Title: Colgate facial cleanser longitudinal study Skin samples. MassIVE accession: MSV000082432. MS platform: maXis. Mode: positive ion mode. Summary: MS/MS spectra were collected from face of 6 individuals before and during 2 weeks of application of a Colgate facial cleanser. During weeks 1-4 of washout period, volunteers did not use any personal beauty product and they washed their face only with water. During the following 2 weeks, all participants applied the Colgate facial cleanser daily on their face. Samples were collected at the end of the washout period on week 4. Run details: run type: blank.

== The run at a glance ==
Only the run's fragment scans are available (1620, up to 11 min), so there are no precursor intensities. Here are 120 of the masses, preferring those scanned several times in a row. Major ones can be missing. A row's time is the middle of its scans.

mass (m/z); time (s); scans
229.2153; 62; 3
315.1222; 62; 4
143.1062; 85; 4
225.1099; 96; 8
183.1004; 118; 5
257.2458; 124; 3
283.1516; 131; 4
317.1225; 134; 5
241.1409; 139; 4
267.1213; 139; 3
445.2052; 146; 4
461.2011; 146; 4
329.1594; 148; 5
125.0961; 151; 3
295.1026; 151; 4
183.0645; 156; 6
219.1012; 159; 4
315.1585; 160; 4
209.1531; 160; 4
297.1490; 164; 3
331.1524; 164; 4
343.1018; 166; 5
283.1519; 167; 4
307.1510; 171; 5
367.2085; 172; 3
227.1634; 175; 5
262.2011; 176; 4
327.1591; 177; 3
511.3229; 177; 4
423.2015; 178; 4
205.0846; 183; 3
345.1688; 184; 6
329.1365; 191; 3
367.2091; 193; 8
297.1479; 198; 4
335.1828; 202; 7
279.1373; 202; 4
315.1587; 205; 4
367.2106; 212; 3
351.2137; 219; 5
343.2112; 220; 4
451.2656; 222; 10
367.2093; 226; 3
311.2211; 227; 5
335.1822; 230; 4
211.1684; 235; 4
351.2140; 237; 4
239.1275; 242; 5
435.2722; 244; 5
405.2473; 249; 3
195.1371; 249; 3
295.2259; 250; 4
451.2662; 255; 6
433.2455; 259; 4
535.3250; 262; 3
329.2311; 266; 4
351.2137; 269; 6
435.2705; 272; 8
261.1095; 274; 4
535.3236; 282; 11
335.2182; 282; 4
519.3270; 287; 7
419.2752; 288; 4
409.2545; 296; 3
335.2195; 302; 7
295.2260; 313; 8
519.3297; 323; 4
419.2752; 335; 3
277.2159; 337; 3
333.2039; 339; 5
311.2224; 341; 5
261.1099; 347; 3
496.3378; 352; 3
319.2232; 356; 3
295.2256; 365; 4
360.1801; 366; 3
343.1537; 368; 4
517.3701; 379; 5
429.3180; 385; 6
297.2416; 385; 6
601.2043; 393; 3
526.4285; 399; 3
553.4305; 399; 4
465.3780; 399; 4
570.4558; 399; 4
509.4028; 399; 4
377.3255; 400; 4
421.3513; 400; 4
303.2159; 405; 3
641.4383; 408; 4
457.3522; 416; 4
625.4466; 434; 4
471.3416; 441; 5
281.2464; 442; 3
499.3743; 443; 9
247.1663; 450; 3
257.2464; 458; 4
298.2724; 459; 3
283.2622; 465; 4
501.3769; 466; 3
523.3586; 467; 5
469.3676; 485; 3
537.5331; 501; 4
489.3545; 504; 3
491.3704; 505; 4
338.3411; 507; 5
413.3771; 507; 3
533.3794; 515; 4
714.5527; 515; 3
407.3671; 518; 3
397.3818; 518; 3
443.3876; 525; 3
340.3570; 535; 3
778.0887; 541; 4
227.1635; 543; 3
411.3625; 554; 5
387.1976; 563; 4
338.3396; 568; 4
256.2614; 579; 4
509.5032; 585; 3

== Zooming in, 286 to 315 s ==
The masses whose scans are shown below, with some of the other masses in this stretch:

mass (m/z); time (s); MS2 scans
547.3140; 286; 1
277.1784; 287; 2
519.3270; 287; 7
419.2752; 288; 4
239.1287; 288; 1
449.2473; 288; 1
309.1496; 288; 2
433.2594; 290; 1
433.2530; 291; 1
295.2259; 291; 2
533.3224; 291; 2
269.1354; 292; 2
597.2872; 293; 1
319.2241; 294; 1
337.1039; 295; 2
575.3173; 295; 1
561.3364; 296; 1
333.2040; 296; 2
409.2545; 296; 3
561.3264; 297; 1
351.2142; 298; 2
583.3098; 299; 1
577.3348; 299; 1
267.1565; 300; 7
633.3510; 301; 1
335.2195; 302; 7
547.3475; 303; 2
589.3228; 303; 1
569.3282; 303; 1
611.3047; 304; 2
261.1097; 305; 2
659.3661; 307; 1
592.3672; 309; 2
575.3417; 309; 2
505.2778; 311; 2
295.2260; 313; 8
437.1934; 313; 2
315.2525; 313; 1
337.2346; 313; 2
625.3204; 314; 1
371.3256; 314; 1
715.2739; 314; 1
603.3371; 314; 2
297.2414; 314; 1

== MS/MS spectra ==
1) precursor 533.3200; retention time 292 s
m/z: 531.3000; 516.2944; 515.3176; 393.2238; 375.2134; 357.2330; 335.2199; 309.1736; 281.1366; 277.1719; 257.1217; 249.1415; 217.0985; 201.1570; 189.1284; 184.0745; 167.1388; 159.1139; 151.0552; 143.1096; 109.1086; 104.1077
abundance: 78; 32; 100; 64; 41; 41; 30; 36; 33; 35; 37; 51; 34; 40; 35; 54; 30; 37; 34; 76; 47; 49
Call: Mass differences fit NH3 to 516.2944. Small ions: 104.1077 C5H14NO+.

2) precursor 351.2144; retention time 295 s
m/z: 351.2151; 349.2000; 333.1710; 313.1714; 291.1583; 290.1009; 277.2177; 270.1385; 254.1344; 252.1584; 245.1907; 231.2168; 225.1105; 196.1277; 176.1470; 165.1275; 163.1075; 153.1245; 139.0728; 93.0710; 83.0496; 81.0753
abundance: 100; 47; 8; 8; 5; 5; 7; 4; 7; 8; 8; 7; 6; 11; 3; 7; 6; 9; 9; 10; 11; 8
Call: Composition C20H31O5+; not identified further. A better scan would help confirm this.

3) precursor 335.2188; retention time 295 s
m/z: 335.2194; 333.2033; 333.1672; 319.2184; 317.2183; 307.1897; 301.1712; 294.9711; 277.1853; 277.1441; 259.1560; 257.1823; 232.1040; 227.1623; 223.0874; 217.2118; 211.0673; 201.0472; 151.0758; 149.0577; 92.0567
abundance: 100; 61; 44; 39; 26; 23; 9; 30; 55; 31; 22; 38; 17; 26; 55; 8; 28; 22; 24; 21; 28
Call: Best ion formula, uncertain: C20H31O4+. A better scan would help confirm this. Much of the strong signal is not assigned to this ion.

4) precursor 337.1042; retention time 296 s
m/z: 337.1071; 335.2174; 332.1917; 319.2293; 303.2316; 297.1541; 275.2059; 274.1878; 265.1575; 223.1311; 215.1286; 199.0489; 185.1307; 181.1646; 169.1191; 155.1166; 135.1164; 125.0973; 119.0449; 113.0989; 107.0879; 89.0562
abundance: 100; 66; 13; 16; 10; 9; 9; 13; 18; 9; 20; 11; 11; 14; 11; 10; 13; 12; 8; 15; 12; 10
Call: Best ion formula, uncertain: C18H18NaO5+. This ion alone may not settle the call.

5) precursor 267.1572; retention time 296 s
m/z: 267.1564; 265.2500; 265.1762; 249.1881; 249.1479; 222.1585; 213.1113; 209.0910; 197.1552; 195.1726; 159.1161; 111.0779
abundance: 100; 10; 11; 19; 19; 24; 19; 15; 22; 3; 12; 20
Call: Mass differences fit H2O to 249.1479. Best ion formula, uncertain: C13H24NaO4+. A better scan would help confirm this.

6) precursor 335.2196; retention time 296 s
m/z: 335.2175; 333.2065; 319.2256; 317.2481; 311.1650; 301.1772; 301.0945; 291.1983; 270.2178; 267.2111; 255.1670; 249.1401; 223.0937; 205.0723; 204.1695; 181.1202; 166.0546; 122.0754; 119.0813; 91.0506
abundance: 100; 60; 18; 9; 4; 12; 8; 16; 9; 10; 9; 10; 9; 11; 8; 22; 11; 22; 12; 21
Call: Best ion formula, uncertain: C18H32NaO4+. A better scan would help confirm this.

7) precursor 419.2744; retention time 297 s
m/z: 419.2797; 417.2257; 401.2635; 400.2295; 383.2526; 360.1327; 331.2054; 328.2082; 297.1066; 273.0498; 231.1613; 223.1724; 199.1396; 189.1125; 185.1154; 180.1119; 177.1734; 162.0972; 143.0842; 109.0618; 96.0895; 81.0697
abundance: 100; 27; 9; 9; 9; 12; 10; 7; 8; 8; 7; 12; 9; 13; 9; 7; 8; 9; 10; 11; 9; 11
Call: Mass differences fit H2O to 401.2635, 2 H2O to 383.2526. Small ions: 81.0697 C6H9+.

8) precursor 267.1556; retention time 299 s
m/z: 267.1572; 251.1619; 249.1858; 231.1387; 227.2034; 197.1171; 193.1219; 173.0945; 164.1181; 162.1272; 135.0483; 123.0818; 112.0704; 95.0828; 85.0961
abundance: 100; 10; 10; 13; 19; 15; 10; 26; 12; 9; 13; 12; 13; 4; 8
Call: Best ion formula, uncertain: C13H24NaO4+. A better scan would help confirm this.

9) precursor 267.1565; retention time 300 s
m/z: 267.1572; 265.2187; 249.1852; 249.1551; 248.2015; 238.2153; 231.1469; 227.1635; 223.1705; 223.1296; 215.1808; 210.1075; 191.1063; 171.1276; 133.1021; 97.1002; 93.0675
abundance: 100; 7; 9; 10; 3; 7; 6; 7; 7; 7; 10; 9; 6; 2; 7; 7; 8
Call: Best ion formula, uncertain: C15H23O4+. A better scan would help confirm this.

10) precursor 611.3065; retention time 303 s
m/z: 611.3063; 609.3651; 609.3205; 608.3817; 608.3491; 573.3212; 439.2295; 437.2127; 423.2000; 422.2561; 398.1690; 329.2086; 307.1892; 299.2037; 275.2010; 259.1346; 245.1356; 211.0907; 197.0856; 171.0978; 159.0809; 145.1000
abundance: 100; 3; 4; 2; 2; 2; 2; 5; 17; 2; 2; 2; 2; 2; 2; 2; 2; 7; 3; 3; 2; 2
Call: Best ion formula, uncertain: C29H48NaO12+.

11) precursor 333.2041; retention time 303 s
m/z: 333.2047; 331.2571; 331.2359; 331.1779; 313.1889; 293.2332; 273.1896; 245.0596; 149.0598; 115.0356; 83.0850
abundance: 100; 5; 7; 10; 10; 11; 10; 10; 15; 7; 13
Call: Best ion formula, uncertain: C18H30NaO4+. This ion alone may not settle the call.

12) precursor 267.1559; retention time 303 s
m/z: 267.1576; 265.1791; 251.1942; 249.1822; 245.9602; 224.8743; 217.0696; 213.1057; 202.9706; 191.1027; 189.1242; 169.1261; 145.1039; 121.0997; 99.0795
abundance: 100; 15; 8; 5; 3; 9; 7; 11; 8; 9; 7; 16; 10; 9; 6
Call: Mass differences fit C6H10O4 to 121.0997. Best ion formula, uncertain: C13H24NaO4+. A better scan would help confirm this.

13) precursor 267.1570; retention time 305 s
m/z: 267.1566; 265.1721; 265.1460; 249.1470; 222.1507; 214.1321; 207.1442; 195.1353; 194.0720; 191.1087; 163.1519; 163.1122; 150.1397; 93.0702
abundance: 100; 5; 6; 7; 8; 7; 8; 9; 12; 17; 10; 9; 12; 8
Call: Mass differences fit H2O to 249.1470. Best ion formula, uncertain: C15H23O4+. A better scan would help confirm this.

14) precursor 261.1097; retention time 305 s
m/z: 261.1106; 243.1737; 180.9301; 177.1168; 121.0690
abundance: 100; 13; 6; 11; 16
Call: Composition C13H18NaO4+; not identified further. A better scan would help confirm this.

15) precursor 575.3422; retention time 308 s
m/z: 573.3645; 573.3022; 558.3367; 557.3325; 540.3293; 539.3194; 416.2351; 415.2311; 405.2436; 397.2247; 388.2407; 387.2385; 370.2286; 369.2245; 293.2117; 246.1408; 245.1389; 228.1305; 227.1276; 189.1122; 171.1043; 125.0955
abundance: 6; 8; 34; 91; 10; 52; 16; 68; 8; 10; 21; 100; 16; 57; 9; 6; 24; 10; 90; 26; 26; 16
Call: Mass differences fit H2O to 557.3325, 2 H2O to 539.3194. Best ion formula, uncertain: C29H51O11+.

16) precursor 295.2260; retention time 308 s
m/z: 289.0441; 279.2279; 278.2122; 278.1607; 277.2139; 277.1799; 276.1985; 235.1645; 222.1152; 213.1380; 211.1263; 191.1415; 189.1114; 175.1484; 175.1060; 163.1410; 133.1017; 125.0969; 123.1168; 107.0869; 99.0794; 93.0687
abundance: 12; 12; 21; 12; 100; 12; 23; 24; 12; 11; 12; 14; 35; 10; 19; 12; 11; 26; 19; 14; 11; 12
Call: Mass differences fit H2O to 277.2139. Peaks explained: 277.2139 C18H29O2+, 191.1415 C13H19O+, 133.1017 C10H13+, 125.0969 C8H13O+, 123.1168 C9H15+, 93.0687 C7H9+. Composition C18H31O3+; not identified further.

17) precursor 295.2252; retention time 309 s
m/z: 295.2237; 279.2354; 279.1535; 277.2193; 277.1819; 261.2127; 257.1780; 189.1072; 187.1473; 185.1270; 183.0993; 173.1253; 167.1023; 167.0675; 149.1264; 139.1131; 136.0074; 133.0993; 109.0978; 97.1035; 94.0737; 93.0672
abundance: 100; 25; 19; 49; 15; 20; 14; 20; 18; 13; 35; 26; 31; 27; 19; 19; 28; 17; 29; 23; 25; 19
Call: Composition C18H31O3+; not identified further. A better scan would help confirm this. Much of the strong signal is not assigned to this ion.

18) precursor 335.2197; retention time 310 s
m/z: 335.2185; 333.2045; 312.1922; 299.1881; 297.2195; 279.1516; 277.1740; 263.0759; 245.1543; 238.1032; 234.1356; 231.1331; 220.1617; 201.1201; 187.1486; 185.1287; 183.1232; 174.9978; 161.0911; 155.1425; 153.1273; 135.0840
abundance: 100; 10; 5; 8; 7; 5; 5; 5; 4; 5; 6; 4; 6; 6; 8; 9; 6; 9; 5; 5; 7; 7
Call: Best ion formula, uncertain: C18H32NaO4+. A better scan would help confirm this.

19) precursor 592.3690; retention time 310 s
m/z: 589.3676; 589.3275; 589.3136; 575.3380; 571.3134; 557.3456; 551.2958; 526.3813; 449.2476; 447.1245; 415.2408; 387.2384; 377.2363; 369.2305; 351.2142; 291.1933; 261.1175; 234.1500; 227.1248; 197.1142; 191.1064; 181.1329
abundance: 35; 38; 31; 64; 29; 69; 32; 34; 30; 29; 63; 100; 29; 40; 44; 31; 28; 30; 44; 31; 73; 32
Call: Composition C29H54NO11+; not identified further. A better scan would help confirm this.

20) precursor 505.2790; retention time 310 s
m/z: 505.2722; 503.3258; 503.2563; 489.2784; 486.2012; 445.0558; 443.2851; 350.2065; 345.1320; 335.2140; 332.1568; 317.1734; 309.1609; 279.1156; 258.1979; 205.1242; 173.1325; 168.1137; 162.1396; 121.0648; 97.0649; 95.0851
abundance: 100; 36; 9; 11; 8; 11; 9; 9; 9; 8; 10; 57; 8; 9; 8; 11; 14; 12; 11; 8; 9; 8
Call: Small ions: 173.1325 C13H17+, 95.0851 C7H11+.

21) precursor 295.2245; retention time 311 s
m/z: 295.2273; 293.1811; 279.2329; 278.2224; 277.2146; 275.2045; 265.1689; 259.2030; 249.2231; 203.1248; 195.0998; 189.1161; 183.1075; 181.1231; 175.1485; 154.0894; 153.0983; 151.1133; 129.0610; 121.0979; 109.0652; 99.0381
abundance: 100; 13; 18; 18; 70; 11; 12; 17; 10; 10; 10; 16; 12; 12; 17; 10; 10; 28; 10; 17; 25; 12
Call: Mass differences fit H2O to 277.2146, 2 H2O to 259.2030. Assigned ions: 277.2146 C18H29O2+, 195.0998 C11H15O3+, 181.1231 C11H17O2+, 175.1485 C13H19+, 109.0652 C7H9O+. Best ion formula, uncertain: C18H31O3+.

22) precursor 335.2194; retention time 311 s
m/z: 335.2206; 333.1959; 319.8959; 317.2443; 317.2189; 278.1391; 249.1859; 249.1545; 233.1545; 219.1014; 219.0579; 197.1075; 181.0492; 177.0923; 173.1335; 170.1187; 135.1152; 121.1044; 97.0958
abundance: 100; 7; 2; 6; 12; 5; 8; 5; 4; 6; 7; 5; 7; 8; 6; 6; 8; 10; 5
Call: Best ion formula, uncertain: C20H31O4+. A better scan would help confirm this.

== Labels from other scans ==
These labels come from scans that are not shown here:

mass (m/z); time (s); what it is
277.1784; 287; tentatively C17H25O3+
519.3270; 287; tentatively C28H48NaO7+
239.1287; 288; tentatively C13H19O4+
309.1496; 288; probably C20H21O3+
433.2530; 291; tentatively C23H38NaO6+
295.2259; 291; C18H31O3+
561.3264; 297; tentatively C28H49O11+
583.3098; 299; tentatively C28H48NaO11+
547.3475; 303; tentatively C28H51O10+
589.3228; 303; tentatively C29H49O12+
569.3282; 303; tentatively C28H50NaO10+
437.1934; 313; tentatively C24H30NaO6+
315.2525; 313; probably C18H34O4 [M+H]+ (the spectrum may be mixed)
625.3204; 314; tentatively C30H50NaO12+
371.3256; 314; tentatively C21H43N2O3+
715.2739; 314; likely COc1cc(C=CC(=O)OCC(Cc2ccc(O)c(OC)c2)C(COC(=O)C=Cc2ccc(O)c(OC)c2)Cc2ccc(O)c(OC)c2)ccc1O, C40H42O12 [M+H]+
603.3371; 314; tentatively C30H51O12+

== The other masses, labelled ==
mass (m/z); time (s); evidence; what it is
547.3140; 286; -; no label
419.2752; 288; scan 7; no label
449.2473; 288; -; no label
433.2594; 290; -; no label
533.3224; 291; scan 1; no label
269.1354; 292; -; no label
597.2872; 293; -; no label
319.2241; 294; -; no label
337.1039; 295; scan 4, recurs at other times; tentatively C18H18NaO5+ (perhaps background, or a peak's tail)
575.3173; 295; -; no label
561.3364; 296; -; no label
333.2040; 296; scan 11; tentatively C18H30NaO4+
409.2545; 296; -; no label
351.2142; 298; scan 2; probably C20H31O5+
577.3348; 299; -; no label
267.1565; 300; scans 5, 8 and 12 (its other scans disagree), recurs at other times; tentatively C13H24NaO4+ (perhaps background, or a peak's tail)
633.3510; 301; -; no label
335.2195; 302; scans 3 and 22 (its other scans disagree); tentatively C20H31O4+ (the spectrum may be mixed)
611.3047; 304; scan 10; tentatively C29H48NaO12+
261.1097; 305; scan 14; probably C13H18NaO4+
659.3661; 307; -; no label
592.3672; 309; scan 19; probably C29H54NO11+
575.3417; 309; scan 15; tentatively C29H51O11+
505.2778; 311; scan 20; no label
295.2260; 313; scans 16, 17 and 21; probably C18H31O3+
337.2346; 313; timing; probably [M+Na]+ of the molecule that gives 315.2525 (C18H34O4)
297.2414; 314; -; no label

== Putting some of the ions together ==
- At 313 s, 2 masses probably come from one molecule, C18H34O4: 315.2525 [M+H]+ and 337.2346 [M+Na]+.